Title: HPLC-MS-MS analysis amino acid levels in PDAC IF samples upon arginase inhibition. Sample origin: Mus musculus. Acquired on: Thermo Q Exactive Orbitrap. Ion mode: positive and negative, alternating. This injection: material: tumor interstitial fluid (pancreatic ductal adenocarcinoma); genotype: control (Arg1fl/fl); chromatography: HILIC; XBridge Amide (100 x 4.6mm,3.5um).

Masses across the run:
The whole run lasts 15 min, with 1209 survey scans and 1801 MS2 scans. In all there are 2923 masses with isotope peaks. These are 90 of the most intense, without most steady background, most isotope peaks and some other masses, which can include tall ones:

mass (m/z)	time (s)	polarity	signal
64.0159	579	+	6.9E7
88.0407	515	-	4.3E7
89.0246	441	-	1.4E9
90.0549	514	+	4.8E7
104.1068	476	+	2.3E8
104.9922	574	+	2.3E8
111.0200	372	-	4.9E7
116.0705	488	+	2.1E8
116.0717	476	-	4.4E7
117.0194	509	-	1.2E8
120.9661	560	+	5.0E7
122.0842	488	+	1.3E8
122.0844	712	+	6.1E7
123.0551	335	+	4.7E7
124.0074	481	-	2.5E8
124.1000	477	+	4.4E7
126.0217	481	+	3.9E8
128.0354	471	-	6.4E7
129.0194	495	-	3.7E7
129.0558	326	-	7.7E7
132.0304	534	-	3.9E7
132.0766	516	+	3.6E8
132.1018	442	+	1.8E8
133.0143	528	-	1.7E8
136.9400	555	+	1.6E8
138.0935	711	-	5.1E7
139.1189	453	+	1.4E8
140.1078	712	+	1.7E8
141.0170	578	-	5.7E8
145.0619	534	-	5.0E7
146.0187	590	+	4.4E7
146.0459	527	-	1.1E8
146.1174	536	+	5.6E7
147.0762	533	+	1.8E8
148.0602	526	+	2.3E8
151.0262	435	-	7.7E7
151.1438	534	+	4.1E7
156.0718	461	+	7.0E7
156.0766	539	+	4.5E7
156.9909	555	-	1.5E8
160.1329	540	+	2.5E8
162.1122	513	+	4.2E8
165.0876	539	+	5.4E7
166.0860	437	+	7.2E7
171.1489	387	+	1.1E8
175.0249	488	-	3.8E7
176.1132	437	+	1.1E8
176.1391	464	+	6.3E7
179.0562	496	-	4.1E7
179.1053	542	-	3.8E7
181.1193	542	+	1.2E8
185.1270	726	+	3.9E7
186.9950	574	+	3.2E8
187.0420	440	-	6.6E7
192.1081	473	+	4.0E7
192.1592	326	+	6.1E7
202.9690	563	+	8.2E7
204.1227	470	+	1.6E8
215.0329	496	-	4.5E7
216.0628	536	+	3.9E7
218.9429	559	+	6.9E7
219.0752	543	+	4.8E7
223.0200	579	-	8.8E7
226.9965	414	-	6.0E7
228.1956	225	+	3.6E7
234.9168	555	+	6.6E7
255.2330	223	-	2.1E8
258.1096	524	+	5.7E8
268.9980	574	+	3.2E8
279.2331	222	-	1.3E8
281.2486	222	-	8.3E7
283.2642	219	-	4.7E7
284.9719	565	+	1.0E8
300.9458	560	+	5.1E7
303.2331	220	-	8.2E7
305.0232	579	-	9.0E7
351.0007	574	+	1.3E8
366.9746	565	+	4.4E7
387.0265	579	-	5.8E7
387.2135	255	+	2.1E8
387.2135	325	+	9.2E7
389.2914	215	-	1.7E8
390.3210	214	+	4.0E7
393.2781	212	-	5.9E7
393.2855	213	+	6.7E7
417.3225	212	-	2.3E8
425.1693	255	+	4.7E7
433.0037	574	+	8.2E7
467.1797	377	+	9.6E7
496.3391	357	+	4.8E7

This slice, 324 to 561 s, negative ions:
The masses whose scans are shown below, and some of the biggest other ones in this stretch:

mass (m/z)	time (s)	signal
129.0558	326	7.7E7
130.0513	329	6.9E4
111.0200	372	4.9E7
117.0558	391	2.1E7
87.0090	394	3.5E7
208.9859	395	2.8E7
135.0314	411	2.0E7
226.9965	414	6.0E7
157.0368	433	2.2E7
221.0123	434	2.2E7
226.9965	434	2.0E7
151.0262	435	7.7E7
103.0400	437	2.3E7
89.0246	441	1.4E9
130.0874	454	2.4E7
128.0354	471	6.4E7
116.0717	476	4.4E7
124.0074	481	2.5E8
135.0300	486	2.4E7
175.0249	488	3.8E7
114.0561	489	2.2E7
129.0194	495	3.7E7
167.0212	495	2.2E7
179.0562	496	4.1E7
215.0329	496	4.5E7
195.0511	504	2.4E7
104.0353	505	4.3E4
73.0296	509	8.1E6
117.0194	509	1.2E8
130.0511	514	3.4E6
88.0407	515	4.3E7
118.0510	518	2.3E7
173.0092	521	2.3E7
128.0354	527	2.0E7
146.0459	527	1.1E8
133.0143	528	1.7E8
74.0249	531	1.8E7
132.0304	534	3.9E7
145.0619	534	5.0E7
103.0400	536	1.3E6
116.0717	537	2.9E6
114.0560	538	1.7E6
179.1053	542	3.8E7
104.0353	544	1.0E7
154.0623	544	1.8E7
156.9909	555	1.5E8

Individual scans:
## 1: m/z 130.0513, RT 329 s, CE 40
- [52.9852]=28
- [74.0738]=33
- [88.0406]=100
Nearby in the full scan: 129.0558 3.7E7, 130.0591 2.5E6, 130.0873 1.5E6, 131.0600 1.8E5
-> Ion formula C5H8NO3-; adduct and structure open. This scan alone may not settle the call. (p = 0.90) The spectrum may be mixed.
Annotated peaks:
m/z 88.0406 C3H6NO2- (C2H2O lost)

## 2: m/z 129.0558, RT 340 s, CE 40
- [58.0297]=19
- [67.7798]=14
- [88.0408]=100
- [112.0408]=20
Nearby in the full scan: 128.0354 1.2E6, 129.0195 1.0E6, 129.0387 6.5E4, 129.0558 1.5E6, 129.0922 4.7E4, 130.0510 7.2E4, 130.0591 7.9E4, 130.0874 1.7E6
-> Tentative composition C6H9O3-. This scan alone may not settle the call. Some main peaks are unassigned, so the spectrum may be mixed.

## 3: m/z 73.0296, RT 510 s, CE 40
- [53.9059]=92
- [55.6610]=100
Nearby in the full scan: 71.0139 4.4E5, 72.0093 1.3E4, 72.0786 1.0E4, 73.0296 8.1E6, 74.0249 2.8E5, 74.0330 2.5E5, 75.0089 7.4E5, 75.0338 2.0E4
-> Ion formula C3H5O2-; adduct and structure open. Possibly formed in the source. Some main peaks are unassigned, so the spectrum may be mixed.

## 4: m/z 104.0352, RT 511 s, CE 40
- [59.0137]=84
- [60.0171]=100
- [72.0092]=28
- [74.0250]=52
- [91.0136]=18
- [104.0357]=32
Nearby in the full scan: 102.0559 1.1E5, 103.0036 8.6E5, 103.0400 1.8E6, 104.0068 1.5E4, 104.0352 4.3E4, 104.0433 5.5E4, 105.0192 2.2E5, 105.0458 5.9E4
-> Likely formula C3H7NO3 ([M-H]-, ion C3H6NO3-). (p = 0.99) The spectrum may be mixed.
Structure candidates for C3H7NO3 [M-H]-, most likely first:
SERINE, NC(CO)C(=O)O 0.28
2,3-dihydroxypropanamide, NC(=O)C(O)CO 0.17
2-nitrosopropane-1,3-diol, O=NC(CO)CO 0.04
2-amino-2,3-dihydroxypropanal, NC(O)(C=O)CO 0.03
N-hydroxy-N-(hydroxymethyl)acetamide, CC(=O)N(O)CO 0.03
none of these 0.45
Annotated peaks:
m/z 59.0137 C2H3O2- (CH3NO lost)
m/z 72.0092 C2H2NO2- (CH4O lost)
m/z 74.0250 C2H4NO2- (CH2O lost)
m/z 104.0357 precursor

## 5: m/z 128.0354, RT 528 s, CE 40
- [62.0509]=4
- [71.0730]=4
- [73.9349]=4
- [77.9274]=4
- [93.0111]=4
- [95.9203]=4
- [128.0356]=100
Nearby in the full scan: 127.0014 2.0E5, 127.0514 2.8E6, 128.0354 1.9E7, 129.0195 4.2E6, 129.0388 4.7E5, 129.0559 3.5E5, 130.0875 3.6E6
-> Tentative composition C5H6NO3-. Another ion of the same compound would help confirm this.

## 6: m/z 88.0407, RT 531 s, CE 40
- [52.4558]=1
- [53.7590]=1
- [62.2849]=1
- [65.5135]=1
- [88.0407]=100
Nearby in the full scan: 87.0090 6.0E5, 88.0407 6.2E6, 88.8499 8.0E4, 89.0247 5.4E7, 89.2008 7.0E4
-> Tentative composition C3H6NO2-. This scan alone may not settle the call.

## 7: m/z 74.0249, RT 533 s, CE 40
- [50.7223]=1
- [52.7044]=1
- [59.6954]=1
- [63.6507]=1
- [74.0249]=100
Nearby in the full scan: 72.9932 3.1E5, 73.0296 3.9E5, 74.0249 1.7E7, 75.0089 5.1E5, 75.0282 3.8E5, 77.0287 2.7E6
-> Tentative composition C2H4NO2-. Possibly formed in the source.

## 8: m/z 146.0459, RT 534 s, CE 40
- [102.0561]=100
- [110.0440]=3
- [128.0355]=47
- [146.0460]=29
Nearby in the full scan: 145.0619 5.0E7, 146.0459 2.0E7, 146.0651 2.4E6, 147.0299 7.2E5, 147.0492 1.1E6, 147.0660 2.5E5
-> Best structure, with high confidence: glutamic acid, NC(CCC(=O)O)C(=O)O (C5H9NO4, [M-H]-). (p = 0.96). Likely class: Carboxylic acids and derivatives.
Structure candidates for C5H9NO4 [M-H]-, most likely first:
glutamic acid, NC(CCC(=O)O)C(=O)O 0.96
none of these 0.04
Annotated peaks:
m/z 102.0561 C4H8NO2- (CO2 lost)
m/z 128.0355 C5H6NO3- (H2O lost)
m/z 146.0460 precursor

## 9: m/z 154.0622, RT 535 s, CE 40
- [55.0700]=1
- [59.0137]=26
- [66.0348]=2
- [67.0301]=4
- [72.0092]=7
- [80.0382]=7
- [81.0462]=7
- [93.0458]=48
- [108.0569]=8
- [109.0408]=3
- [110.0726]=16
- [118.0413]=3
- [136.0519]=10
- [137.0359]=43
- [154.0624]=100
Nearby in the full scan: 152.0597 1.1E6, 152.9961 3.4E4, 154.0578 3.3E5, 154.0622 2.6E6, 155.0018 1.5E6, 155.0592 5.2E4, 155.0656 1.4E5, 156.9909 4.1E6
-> Neutral formula C6H9N3O2 ([M-H]-); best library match histidine, SMILES NC(Cc1cnc[nH]1)C(=O)O. Regioisomers cannot be ruled out by MS2.
Annotated peaks:
m/z 67.0301 C3H3N2- (C3H5NO2 lost)
m/z 72.0092 C2H2NO2- (C4H6N2 lost)
m/z 80.0382 C4H4N2-•
m/z 81.0462 C4H5N2- (piece *Cc1cnc[nH]1)
m/z 93.0458 C5H5N2- (CH3NO2 lost)
m/z 108.0569 C5H6N3- (CH2O2 lost)
m/z 109.0408 C5H5N2O- (CH3NO lost)
m/z 110.0726 C5H8N3- (CO2 lost)
m/z 118.0413 C6H4N3- (2 H2O lost)
m/z 136.0519 C6H6N3O- (H2O lost)
m/z 137.0359 C6H5N2O2- (NH3 lost)
m/z 154.0624 precursor

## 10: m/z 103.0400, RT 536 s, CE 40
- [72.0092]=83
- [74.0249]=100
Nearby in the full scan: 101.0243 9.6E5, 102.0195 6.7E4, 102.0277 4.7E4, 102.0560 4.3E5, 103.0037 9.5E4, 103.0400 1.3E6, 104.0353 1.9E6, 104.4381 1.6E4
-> Likely formula C4H8O3 ([M-H]-, ion C4H7O3-). Some main peaks are unassigned, so the spectrum may be mixed.

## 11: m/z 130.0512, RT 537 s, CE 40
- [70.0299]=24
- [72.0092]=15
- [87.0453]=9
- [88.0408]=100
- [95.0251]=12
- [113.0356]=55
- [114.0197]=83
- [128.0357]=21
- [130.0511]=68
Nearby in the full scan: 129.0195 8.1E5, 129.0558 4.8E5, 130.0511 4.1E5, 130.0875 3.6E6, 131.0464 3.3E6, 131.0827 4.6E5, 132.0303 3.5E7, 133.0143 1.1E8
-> Ion formula C5H8NO3-; adduct and structure open. (p = 0.99). Likely class: Carboxylic acids and derivatives.
Annotated peaks:
m/z 70.0299 C3H4NO- (C2H4O2 lost)
m/z 72.0092 C2H2NO2- (C3H6O lost)
m/z 87.0453 C4H7O2- (HNCO lost)
m/z 88.0408 C3H6NO2- (C2H2O lost)
m/z 114.0197 C4H4NO3- (CH4 lost)
m/z 130.0511 precursor

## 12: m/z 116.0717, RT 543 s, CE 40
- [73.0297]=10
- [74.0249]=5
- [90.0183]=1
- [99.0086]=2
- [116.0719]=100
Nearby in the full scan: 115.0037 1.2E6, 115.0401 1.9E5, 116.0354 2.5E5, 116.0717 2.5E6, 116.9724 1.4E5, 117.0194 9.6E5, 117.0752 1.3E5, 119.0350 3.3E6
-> Ion formula C5H10NO2-; adduct and structure open. (p = 1.00). Likely class: Carboxylic acids and derivatives.
Annotated peaks:
m/z 73.0297 C3H5O2- (C2H5N lost)
m/z 74.0249 C2H4NO2- (C3H6 lost)
m/z 116.0719 precursor

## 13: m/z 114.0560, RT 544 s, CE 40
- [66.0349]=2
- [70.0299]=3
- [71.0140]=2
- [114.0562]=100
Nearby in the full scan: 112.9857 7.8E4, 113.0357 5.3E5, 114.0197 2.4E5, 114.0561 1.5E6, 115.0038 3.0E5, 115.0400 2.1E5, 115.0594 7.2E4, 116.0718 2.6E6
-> Likely formula C5H9NO2 ([M-H]-, ion C5H8NO2-). (p = 0.99). Likely class: Carboxylic acids and derivatives.
Structure candidates for C5H9NO2 [M-H]-, most likely first:
Proline, O=C(O)C1CCCN1 0.16
2-(ethenylamino)propanoic acid, C=CNC(C)C(=O)O 0.13
4-methylazetidine-2-carboxylic acid, CC1CC(C(=O)O)N1 0.12
3-aminocyclobutane-1-carboxylic acid, NC1CC(C(=O)O)C1 0.08
1-methylazetidine-2-carboxylic acid, CN1CCC1C(=O)O 0.06
none of these 0.45
Annotated peaks:
m/z 66.0349 C4H4N- (CH4O2 lost)
m/z 70.0299 C3H4NO- (C2H4O lost)
m/z 71.0140 C3H3O2- (C2H5N lost)
m/z 114.0562 precursor

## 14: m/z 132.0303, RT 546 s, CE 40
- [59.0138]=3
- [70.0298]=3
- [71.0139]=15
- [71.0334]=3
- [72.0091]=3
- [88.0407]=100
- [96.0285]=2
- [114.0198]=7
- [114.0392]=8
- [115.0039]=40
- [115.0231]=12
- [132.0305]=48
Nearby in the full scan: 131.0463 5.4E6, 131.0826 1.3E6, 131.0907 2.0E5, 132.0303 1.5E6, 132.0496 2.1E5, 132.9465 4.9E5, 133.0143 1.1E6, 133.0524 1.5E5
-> Best structure, with high confidence: Aspartic acid, NC(CC(=O)O)C(=O)O (C4H7NO4, [M-H]-). (p = 0.96).
Structure candidates for C4H7NO4 [M-H]-, most likely first:
Aspartic acid, NC(CC(=O)O)C(=O)O 0.96
none of these 0.04
Annotated peaks:
m/z 71.0139 C3H3O2- (CH3NO2 lost)
m/z 88.0407 C3H6NO2- (CO2 lost)
m/z 114.0198 C4H4NO3- (H2O lost)
m/z 115.0039 C4H3O4- (NH3 lost)
m/z 132.0305 precursor

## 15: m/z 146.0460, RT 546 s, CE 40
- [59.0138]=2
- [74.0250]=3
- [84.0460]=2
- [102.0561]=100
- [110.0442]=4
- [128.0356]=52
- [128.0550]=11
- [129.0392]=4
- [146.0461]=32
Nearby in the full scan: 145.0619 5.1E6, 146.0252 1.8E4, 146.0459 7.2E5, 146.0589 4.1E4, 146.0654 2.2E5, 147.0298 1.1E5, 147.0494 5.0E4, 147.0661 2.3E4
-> Best structure, with high confidence: glutamic acid, NC(CCC(=O)O)C(=O)O (C5H9NO4, [M-H]-). (p = 0.94). Likely class: Carboxylic acids and derivatives.
Structure candidates for C5H9NO4 [M-H]-, most likely first:
glutamic acid, NC(CCC(=O)O)C(=O)O 0.94
none of these 0.06
Annotated peaks:
m/z 102.0561 C4H8NO2- (CO2 lost)
m/z 128.0356 C5H6NO3- (H2O lost)
m/z 146.0461 precursor

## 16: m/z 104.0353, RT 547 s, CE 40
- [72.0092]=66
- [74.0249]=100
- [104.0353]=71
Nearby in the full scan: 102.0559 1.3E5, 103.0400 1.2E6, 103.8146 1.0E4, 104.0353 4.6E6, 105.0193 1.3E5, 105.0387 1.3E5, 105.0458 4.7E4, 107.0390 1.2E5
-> [M-H]- of C3H7NO3; best candidate, uncertain: SERINE, NC(CO)C(=O)O. (p = 0.64).
Structure candidates for C3H7NO3 [M-H]-, most likely first:
SERINE, NC(CO)C(=O)O 0.64
2,3-dihydroxypropanamide, NC(=O)C(O)CO 0.05
2-amino-2,3-dihydroxypropanal, NC(O)(C=O)CO 0.04
none of these 0.27
Annotated peaks:
m/z 72.0092 C2H2NO2- (CH4O lost)
m/z 74.0249 C2H4NO2- (CH2O lost)
m/z 104.0353 precursor

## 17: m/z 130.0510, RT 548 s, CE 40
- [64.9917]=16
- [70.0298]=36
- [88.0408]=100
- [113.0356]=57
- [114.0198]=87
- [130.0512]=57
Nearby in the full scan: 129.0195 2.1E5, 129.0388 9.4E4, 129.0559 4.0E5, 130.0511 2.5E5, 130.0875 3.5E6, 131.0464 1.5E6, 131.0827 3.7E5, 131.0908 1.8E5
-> Ion formula C5H8NO3-; adduct and structure open. (p = 0.99). Likely class: Carboxylic acids and derivatives.
Annotated peaks:
m/z 70.0298 C3H4NO- (C2H4O2 lost)
m/z 88.0408 C3H6NO2- (C2H2O lost)
m/z 114.0198 C4H4NO3- (CH4 lost)
m/z 130.0512 precursor

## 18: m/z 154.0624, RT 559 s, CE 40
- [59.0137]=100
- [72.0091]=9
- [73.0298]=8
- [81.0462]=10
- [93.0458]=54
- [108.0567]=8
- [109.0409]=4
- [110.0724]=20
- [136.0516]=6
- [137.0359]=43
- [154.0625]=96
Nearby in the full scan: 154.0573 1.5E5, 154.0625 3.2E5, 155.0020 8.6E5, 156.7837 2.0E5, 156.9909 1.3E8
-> Ion formula C6H8N3O2-; adduct and structure open. (p = 1.00). Likely class: Carboxylic acids and derivatives.
Annotated peaks:
m/z 59.0137 C2H3O2- (C4H5N3 lost)
m/z 72.0091 C2H2NO2- (C4H6N2 lost)
m/z 73.0298 C3H5O2- (C3H3N3 lost)
m/z 81.0462 C4H5N2- (C2H3NO2 lost)
m/z 93.0458 C5H5N2- (CH3NO2 lost)
m/z 108.0567 C5H6N3- (CH2O2 lost)
m/z 109.0409 C5H5N2O- (CH3NO lost)
m/z 110.0724 C5H8N3- (CO2 lost)
m/z 136.0516 C6H6N3O- (H2O lost)
m/z 137.0359 C6H5N2O2- (NH3 lost)
m/z 154.0625 precursor

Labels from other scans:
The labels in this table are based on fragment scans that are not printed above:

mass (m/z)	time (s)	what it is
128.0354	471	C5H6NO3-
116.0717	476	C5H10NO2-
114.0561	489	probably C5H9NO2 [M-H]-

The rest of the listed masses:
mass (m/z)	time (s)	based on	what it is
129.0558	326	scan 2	tentatively C6H9O3- (the spectrum may be mixed)
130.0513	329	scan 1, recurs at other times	probably C5H8NO3- (the spectrum may be mixed) (perhaps background, or a peak's tail)
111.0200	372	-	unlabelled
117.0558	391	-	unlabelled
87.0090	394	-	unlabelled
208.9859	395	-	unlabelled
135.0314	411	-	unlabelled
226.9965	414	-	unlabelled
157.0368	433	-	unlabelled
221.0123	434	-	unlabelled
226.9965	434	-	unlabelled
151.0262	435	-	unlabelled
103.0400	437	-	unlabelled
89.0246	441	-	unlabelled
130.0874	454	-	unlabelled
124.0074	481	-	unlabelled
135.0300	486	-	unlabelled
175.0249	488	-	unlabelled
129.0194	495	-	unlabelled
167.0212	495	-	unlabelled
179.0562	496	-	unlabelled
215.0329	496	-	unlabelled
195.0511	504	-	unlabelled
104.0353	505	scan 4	probably C3H7NO3 [M-H]- (the spectrum may be mixed)
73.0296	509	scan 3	probably C3H5O2- (the spectrum may be mixed)
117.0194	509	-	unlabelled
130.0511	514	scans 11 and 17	C5H8NO3-
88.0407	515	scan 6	tentatively C3H6NO2-
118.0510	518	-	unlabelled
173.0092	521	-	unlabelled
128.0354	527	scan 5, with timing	C5H6NO3-, probably an in-source fragment of the molecule that gives 146.0459 (glutamic acid)
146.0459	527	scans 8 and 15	glutamic acid, C5H9NO4 [M-H]-
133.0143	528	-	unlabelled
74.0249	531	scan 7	tentatively C2H4NO2-
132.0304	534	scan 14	Aspartic acid, C4H7NO4 [M-H]-
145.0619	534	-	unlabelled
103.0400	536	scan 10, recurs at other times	probably C4H8O3 [M-H]- (the spectrum may be mixed) (perhaps background, or a peak's tail)
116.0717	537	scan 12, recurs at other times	C5H10NO2- (perhaps background, or a peak's tail)
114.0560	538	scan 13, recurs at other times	probably C5H9NO2 [M-H]- (perhaps background, or a peak's tail)
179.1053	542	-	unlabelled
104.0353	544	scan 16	tentatively SERINE, C3H7NO3 [M-H]-
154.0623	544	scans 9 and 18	putatively histidine, C6H9N3O2 [M-H]-
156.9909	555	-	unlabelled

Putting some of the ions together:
- At 527 s, 2 masses probably come from one molecule, glutamic acid (C5H9NO4): 146.0459 [M-H]- and 128.0354 fragment.